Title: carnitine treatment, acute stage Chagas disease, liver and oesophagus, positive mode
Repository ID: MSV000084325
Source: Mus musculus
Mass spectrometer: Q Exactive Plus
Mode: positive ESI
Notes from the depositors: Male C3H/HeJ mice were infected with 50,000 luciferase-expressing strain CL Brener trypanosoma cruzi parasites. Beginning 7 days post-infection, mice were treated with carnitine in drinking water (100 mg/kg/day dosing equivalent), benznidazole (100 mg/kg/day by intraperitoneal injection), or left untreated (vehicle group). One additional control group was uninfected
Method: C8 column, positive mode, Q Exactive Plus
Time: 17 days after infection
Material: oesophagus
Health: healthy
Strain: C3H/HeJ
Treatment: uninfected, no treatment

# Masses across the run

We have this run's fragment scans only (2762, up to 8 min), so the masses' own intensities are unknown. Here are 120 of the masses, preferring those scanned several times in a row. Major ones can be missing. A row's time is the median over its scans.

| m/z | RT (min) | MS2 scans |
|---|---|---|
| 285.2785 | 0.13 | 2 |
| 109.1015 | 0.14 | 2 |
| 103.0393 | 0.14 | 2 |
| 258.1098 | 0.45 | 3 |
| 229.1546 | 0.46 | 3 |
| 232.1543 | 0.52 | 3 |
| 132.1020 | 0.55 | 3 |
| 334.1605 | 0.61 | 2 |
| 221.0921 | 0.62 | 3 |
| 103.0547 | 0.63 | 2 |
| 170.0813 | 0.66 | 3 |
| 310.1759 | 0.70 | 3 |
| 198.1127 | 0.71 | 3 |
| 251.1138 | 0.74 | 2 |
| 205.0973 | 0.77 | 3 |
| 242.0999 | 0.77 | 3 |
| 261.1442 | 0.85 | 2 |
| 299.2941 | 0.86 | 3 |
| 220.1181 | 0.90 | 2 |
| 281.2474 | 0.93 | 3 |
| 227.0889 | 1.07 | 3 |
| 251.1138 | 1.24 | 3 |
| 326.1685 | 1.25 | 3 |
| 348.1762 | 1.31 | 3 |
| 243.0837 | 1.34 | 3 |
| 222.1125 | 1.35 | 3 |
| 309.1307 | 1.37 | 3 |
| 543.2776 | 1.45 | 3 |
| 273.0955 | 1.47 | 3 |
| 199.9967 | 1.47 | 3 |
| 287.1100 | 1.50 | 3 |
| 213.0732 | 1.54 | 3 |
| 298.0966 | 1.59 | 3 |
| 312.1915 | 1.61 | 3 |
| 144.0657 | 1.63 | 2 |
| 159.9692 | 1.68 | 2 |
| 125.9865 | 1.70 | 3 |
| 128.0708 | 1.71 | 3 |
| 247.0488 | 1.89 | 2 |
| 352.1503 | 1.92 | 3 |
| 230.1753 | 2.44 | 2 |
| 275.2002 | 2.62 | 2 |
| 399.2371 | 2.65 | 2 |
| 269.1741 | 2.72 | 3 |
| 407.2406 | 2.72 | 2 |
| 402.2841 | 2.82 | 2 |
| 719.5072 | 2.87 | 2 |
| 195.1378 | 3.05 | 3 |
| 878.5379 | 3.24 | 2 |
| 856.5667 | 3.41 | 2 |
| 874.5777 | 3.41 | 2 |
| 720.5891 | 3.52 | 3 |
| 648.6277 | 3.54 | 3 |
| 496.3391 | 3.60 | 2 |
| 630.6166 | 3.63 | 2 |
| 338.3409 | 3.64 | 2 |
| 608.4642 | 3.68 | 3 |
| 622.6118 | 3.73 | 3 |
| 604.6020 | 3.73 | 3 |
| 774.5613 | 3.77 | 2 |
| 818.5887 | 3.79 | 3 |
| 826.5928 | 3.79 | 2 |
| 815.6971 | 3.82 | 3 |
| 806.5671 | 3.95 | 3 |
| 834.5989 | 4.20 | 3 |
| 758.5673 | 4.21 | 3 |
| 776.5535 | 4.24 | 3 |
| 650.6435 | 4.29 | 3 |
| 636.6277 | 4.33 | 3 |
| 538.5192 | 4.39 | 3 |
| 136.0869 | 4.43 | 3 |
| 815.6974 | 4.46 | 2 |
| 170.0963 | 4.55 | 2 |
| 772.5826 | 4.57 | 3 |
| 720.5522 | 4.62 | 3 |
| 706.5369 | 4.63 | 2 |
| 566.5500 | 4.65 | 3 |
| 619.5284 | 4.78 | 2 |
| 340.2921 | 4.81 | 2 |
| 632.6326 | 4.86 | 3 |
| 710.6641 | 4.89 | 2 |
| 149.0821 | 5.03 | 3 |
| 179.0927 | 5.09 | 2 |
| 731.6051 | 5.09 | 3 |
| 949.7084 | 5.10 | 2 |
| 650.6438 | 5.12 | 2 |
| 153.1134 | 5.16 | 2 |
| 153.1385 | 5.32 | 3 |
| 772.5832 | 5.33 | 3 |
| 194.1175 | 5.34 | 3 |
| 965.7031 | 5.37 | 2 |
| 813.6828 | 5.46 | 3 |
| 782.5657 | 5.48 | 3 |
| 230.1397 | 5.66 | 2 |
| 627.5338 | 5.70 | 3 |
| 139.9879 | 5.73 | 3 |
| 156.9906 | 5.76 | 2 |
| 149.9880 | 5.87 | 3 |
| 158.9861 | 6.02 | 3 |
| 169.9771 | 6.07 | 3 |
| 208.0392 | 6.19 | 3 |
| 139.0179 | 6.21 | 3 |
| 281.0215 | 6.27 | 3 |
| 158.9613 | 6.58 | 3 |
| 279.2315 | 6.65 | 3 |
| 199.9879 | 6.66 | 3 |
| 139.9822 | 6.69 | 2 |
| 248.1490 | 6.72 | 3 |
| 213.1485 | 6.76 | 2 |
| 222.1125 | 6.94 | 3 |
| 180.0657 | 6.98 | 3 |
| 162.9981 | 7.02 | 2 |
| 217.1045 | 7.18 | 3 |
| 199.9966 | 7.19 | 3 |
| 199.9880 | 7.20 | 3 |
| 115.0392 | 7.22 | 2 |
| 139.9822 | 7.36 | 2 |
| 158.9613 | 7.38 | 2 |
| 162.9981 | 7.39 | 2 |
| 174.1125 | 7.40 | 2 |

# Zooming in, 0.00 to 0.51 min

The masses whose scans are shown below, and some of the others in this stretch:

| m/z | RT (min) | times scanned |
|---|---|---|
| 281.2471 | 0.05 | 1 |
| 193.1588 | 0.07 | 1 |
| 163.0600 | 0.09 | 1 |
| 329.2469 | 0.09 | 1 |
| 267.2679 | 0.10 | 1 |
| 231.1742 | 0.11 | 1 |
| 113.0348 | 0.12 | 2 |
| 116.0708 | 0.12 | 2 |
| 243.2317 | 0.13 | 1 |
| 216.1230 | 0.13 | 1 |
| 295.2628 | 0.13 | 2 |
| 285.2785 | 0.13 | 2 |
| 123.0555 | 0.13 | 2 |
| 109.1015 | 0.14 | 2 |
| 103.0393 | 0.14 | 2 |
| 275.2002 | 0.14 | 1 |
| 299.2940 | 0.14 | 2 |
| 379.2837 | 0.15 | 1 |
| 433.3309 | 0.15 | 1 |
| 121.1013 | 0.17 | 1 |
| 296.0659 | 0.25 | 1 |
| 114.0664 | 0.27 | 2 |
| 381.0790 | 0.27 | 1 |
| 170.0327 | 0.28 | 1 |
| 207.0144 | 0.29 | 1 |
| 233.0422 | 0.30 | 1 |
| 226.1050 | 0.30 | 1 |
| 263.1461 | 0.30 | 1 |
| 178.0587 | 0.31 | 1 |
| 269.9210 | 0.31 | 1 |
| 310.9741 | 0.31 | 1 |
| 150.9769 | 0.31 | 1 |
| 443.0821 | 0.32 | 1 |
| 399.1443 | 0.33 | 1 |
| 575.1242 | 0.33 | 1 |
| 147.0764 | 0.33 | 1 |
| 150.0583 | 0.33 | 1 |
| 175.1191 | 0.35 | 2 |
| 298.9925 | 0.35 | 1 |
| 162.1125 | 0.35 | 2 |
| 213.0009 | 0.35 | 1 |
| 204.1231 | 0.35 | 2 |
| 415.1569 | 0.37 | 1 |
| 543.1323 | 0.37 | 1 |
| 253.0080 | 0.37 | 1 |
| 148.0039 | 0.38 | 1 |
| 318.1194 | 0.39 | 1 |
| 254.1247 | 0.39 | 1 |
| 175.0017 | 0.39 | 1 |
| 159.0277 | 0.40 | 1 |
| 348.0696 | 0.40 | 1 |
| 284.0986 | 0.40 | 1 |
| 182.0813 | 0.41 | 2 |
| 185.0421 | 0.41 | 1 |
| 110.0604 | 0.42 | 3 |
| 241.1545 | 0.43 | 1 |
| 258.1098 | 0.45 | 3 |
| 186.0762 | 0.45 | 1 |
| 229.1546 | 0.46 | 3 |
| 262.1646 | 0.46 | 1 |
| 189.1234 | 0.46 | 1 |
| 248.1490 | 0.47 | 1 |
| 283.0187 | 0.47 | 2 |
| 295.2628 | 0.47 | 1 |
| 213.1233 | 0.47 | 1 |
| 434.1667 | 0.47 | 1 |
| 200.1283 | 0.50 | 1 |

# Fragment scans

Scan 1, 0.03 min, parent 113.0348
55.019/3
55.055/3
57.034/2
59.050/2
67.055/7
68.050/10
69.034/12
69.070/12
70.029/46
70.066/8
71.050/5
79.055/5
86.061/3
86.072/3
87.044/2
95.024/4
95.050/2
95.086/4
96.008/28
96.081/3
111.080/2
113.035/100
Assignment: [M+H]+ of C4H4N2O2, probably Uracil, O=c1cc[nH]c(=O)[nH]1. (p = 0.71). Likely class: Diazines.
Peak assignments:
55.019 C3H3O+
70.029 C3H4NO+
95.024 C4H3N2O+
96.008 C4H2NO2+
113.035 precursor
Ranked candidates for C4H4N2O2 [M+H]+:
Uracil, O=c1cc[nH]c(=O)[nH]1, p=71%
other, p=29%

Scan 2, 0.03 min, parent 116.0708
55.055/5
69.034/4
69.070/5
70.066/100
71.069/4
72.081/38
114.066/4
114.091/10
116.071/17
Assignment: Tentatively Proline, O=C(O)C1CCCN1 (C5H9NO2, [M+H]+). (p = 0.68).
Peak assignments:
55.055 C4H7+
70.066 C4H8N+
72.081 C4H10N+
116.071 precursor
Ranked candidates for C5H9NO2 [M+H]+:
Proline, O=C(O)C1CCCN1, p=68%
2-imino-3-methylbutanoic acid, CC(C)C(=N)C(=O)O, p=4%
2-(prop-1-enylamino)acetic acid, CC=CNCC(=O)O, p=3%
other, p=25%

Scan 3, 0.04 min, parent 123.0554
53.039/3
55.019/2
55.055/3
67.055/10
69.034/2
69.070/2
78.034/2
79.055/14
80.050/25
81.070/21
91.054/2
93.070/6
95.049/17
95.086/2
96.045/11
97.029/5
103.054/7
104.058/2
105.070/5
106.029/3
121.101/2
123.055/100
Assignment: [M+H]+ of C6H6N2O, probably Nicotinamide, NC(=O)c1cccnc1.

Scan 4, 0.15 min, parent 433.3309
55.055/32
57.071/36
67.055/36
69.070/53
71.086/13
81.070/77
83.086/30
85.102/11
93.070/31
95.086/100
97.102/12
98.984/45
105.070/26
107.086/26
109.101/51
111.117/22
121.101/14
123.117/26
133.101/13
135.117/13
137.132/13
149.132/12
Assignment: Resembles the [M+H-2H2O]+ spectrum of 2-[(E)-11-hydroxy-6-(hydroxymethyl)-2,4,8,10-tetramethyldodec-2-enylidene]-4-methylpentanedioic acid (CC(=CC(C)CC(CO)CC(C)CC(C)C(C)O)C=C(CC(C)C(=O)O)C(=O)O, m/z 377.2686); the precursor differs by +C4H8. Ion formula C27H45O4+. Treat the relationship as a lead only.
Peak assignments:
55.055 C4H7+
57.071 C4H9+
67.055 C5H7+
69.070 C5H9+
81.070 C6H9+
83.086 C6H11+
93.070 C7H9+
95.086 C7H11+
105.070 C8H9+
107.086 C8H11+
109.101 C8H13+
111.117 C8H15+
123.117 C9H15+
133.101 C10H13+
135.117 C10H15+
137.132 C10H17+
149.132 C11H17+

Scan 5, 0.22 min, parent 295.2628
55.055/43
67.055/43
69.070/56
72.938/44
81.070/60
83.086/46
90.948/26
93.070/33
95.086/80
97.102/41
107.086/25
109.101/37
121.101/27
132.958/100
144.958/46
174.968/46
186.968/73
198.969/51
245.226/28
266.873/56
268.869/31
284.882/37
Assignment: By mass alone: 109.101 C8H13+, 107.086 C8H11+, 97.102 C7H13+, 95.086 C7H11+, 93.070 C7H9+, 83.086 C6H11+, 81.070 C6H9+, 69.070 C5H9+, 67.055 C5H7+, 55.055 C4H7+.

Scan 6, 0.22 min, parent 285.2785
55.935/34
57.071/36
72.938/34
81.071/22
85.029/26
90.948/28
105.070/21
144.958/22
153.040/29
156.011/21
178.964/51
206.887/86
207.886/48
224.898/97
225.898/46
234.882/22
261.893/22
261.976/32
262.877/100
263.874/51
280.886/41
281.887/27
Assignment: By mass alone: 85.029 C4H5O2+, 81.071 C6H9+, 57.071 C4H9+.

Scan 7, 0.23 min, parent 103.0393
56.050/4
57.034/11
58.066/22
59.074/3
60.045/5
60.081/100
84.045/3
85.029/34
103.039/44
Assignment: Best ion formula, uncertain: C4H7O3+. This scan alone may not settle the call. Much of the strong signal is not assigned to this ion.

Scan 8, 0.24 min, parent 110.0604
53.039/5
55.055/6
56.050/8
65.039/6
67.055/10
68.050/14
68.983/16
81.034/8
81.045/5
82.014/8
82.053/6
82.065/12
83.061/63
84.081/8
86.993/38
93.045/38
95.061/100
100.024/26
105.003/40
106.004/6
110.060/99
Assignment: Best ion formula, uncertain: C6H8NO+. Much of the strong signal is not assigned to this ion.

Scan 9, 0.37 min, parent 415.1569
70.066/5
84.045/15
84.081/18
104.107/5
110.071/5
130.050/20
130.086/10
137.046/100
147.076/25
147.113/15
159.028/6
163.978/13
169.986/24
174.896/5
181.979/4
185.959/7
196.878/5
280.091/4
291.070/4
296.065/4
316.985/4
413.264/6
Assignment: By mass alone: 147.113 C6H15N2O2+, 147.076 C5H11N2O3+, 130.050 C5H8NO3+, 104.107 C5H14NO+, 84.081 C5H10N+, 84.045 C4H6NO+. Often a marker: 84.081 (lysine or pipecolate immonium), 84.045 (glutamate or glutamine fragment); isomers are possible.

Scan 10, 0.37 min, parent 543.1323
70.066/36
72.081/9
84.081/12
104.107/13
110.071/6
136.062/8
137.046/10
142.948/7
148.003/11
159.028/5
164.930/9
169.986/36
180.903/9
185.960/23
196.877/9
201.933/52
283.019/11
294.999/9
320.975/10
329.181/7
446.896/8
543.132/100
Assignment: By mass alone: 110.071 C5H8N3+, 104.107 C5H14NO+, 84.081 C5H10N+, 72.081 C4H10N+, 70.066 C4H8N+. Often a marker: 104.107 (choline), 84.081 (lysine or pipecolate immonium), 70.066 (proline immonium); isomers are possible.

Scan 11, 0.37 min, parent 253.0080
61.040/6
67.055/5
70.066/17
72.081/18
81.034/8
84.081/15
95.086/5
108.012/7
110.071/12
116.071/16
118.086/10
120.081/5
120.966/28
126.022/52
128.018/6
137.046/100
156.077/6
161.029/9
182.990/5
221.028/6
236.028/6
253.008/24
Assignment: Losses from the precursor: C5H8O4 to 120.966.

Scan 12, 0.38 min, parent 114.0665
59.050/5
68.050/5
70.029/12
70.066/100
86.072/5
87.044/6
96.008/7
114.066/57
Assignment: Ion C4H8N3O+, likely [M+H]+ of C4H7N3O; structure open.

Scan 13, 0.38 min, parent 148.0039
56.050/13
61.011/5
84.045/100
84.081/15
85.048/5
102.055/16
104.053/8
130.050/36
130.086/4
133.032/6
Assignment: Best ion formula, uncertain: C2H7NNaO3S+. Another ion of the same compound would help confirm this. Much of the strong signal is not assigned to this ion.

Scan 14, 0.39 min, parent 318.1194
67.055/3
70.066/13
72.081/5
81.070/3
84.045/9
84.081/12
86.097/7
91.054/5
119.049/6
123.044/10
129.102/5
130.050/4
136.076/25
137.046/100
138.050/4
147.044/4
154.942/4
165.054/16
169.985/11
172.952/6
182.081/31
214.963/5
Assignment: By mass alone: 86.097 C5H12N+, 84.081 C5H10N+, 84.045 C4H6NO+, 72.081 C4H10N+, 70.066 C4H8N+. Ranked ion formulas (unconfirmed): C14H24NO3S2+, score 0.08.

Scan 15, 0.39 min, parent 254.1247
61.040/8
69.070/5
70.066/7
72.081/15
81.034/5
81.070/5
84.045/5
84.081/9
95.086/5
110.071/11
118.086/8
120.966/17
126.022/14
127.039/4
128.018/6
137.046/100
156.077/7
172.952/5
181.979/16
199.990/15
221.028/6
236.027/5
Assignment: Best ion formula, uncertain: C10H16N5O3+. This scan alone may not settle the call. (p = 0.69).
Peak assignments:
69.070 C5H9+
70.066 C4H8N+
72.081 C4H10N+
81.034 C5H5O+
81.070 C6H9+
84.045 C4H6NO+
84.081 C5H10N+
95.086 C7H11+
110.071 C5H8N3+
118.086 C5H12NO2+
127.039 C6H7O3+
137.046 C5H5N4O+
156.077 C6H10N3O2+
Ranked candidates for C10H12N4O3 [M+NH4]+:
Didanosine, O=c1nc[nH]c2c1ncn2C1CCC(CO)O1, p=24%
other, p=76%

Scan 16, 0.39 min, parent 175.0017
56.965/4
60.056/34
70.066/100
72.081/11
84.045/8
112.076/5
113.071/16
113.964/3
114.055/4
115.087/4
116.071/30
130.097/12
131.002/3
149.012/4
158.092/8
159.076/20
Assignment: No confident match or formula.

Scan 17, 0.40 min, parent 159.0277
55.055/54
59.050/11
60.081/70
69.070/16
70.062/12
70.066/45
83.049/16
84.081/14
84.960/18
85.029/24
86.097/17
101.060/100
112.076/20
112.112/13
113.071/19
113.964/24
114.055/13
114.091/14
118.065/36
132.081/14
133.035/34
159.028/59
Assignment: Losses from the precursor: C2H2O3 to 85.029. By mass alone: 85.029 C4H5O2+, 83.049 C5H7O+, 59.050 C3H7O+, 55.055 C4H7+. Often a marker: 85.029 (the acylcarnitine marker); isomers are possible.

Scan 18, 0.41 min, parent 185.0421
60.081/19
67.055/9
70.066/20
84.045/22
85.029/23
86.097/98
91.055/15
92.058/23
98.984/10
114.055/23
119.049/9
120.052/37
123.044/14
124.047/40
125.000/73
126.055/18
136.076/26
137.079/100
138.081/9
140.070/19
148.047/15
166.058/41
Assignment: By mass alone: 85.029 C4H5O2+. Often a marker: 85.029 (the acylcarnitine marker); isomers are possible.

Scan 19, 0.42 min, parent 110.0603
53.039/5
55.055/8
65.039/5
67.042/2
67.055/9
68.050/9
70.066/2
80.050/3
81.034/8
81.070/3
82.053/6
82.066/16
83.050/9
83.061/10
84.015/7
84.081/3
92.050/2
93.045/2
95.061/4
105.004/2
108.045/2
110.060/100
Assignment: Composition C6H8NO+; not identified further. This scan alone may not settle the call. (p = 0.96).
Peak assignments:
53.039 C4H5+
55.055 C4H7+
65.039 C5H5+
67.055 C5H7+
68.050 C4H6N+
80.050 C5H6N+
81.034 C5H5O+
82.066 C5H8N+
83.050 C5H7O+
92.050 C6H6N+
110.060 precursor

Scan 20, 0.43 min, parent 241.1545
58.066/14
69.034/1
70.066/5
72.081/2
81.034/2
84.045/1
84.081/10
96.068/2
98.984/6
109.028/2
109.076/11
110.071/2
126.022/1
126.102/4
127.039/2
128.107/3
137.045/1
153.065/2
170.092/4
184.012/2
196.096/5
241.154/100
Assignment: Losses from the precursor: C2H7N to 196.096. By mass alone: 170.092 C7H12N3O2+, 109.076 C6H9N2+, 109.028 C6H5O2+, 84.081 C5H10N+, 84.045 C4H6NO+, 81.034 C5H5O+, 72.081 C4H10N+, 70.066 C4H8N+, 69.034 C4H5O+, 58.066 C3H8N+. Often a marker: 84.081 (lysine or pipecolate immonium), 70.066 (proline immonium); isomers are possible. Ranked ion formulas (unconfirmed): C12H21N2O3+, score 0.37.

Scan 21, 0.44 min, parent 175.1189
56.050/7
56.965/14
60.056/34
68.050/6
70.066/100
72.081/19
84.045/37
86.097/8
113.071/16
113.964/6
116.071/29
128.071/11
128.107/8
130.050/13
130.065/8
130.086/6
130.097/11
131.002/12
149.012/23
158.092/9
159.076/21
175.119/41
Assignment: Tentatively Arginine, NC(N)=NCCCC(N)C(=O)O (C6H14N4O2, [M+H]+). (p = 0.56). Likely class: Carboxylic acids and derivatives.
Peak assignments:
56.050 C3H6N+
68.050 C4H6N+
70.066 C4H8N+
72.081 C4H10N+
84.045 C4H6NO+
86.097 C5H12N+
113.071 C5H9N2O+
116.071 C5H10NO2+
130.097 C5H12N3O+
158.092 C6H12N3O2+
175.119 precursor
Ranked candidates for C6H14N4O2 [M+H]+:
Arginine, NC(N)=NCCCC(N)C(=O)O, p=56%
other, p=44%

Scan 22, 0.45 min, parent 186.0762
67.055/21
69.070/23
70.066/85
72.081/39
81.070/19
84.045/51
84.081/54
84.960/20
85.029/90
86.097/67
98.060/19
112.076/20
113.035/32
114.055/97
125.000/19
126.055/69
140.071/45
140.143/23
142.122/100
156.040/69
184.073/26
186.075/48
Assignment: Best ion formula, uncertain: C8H12NO4+. (p = 0.70).
Peak assignments:
67.055 C5H7+
69.070 C5H9+
70.066 C4H8N+
72.081 C4H10N+
81.070 C6H9+
84.045 C4H6NO+
84.081 C5H10N+
85.029 C4H5O2+
86.097 C5H12N+
98.060 C5H8NO+
112.076 C6H10NO+
114.055 C5H8NO2+
126.055 C6H8NO2+
140.071 C7H10NO2+
186.075 precursor

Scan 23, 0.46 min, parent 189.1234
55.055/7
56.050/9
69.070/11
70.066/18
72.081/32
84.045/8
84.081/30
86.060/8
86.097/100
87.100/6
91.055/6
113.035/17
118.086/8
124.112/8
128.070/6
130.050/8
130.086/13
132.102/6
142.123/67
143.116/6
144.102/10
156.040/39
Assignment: Ion C8H17N2O3+, likely [M+H]+ of C8H16N2O3; structure open. (p = 0.82).
Peak assignments:
55.055 C4H7+
56.050 C3H6N+
69.070 C5H9+
70.066 C4H8N+
72.081 C4H10N+
84.045 C4H6NO+
84.081 C5H10N+
86.060 C4H8NO+
86.097 C5H12N+
91.055 C7H7+
118.086 C5H12NO2+
128.070 C6H10NO2+
130.050 C5H8NO3+
130.086 C6H12NO2+
132.102 C6H14NO2+
144.102 C7H14NO2+

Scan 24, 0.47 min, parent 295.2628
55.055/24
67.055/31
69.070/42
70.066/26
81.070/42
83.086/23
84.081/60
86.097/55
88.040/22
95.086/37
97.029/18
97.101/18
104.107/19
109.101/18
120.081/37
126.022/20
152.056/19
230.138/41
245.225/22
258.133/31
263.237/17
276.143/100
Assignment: Losses from the precursor: CH4O to 263.237. By mass alone: 109.101 C8H13+, 97.101 C7H13+, 97.029 C5H5O2+, 95.086 C7H11+, 88.040 C3H6NO2+, 86.097 C5H12N+, 84.081 C5H10N+, 83.086 C6H11+, 81.070 C6H9+, 70.066 C4H8N+, 69.070 C5H9+, 67.055 C5H7+, 55.055 C4H7+. Often a marker: 86.097 (leucine or isoleucine immonium), 84.081 (lysine or pipecolate immonium), 70.066 (proline immonium); isomers are possible.

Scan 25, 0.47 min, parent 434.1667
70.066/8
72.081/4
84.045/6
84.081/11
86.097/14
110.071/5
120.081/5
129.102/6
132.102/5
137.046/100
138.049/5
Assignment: By mass alone: 110.071 C5H8N3+, 86.097 C5H12N+, 84.081 C5H10N+, 84.045 C4H6NO+, 70.066 C4H8N+. Ranked ion formulas (unconfirmed): C19H24N5O7+, score 0.24.

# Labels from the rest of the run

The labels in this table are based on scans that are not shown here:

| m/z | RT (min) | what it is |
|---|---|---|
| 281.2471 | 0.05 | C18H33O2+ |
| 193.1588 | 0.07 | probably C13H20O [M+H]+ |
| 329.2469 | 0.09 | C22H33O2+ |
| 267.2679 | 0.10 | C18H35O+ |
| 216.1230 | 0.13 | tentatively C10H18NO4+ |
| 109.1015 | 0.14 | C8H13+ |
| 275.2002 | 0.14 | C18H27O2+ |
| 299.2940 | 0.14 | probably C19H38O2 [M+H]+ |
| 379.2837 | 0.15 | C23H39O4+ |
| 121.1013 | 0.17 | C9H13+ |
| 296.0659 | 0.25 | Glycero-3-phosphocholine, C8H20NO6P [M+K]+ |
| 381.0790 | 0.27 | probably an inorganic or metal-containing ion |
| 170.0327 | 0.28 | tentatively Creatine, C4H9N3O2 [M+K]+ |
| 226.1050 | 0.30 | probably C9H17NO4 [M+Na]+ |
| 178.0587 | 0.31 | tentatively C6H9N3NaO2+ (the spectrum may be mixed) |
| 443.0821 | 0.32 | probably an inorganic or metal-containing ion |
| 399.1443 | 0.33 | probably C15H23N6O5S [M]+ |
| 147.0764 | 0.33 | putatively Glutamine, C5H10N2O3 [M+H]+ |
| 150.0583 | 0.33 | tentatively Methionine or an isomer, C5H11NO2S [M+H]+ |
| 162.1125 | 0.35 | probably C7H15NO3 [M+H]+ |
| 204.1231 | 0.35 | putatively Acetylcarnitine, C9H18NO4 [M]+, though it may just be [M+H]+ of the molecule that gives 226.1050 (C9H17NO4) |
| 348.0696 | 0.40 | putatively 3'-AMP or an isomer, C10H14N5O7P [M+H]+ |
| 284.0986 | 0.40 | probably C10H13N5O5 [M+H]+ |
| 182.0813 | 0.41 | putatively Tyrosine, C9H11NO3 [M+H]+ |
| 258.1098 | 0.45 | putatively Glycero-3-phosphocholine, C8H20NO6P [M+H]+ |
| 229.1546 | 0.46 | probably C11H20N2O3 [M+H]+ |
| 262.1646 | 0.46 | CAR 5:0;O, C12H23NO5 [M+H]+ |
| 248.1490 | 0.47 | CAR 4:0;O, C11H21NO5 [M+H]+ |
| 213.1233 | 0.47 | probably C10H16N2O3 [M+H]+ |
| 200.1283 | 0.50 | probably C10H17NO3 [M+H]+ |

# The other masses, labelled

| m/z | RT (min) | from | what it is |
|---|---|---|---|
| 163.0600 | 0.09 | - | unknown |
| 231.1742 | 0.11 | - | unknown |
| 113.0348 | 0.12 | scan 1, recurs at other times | likely Uracil, C4H4N2O2 [M+H]+ (perhaps background, or a peak's tail) |
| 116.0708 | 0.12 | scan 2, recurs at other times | tentatively Proline, C5H9NO2 [M+H]+ (perhaps background, or a peak's tail) |
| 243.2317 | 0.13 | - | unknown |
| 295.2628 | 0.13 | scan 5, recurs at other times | unknown (perhaps background, or a peak's tail) |
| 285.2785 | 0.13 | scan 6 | unknown |
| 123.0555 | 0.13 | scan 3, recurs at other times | likely Nicotinamide, C6H6N2O [M+H]+ (perhaps background, or a peak's tail) |
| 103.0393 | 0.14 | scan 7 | tentatively C4H7O3+ (the spectrum may be mixed) |
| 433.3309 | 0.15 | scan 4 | C27H45O4+ |
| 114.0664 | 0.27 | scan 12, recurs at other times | probably C4H7N3O [M+H]+ (perhaps background, or a peak's tail) |
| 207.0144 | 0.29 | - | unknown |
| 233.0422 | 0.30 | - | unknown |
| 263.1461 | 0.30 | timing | probably [2M+H]+ of the molecule that gives 170.0327 (tentatively Creatine) |
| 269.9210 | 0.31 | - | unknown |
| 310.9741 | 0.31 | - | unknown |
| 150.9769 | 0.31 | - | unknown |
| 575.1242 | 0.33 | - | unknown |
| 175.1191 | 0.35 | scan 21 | tentatively Arginine, C6H14N4O2 [M+H]+ |
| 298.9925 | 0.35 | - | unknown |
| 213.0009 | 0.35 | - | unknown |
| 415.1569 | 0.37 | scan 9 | unknown |
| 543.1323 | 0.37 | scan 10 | unknown |
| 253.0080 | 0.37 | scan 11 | unknown |
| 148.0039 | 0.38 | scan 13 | tentatively C2H7NNaO3S+ (the spectrum may be mixed) |
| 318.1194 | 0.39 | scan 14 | unknown |
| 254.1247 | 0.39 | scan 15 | tentatively C10H16N5O3+ |
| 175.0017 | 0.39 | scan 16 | unknown |
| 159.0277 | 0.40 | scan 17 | unknown |
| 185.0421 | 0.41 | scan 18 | unknown |
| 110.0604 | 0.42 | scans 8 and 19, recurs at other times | tentatively C6H8NO+ (the spectrum may be mixed) (perhaps background, or a peak's tail) |
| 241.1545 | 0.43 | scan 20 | unknown |
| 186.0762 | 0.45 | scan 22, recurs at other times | tentatively C8H12NO4+ (perhaps background, or a peak's tail) |
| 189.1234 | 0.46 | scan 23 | probably C8H16N2O3 [M+H]+ |
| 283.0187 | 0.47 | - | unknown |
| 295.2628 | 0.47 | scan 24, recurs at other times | unknown (perhaps background, or a peak's tail) |
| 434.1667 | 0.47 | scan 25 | unknown |

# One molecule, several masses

- At 0.28 min, 2 masses probably come from one molecule, tentatively Creatine (C4H9N3O2): 170.0327 [M+K]+ and 263.1461 [2M+H]+.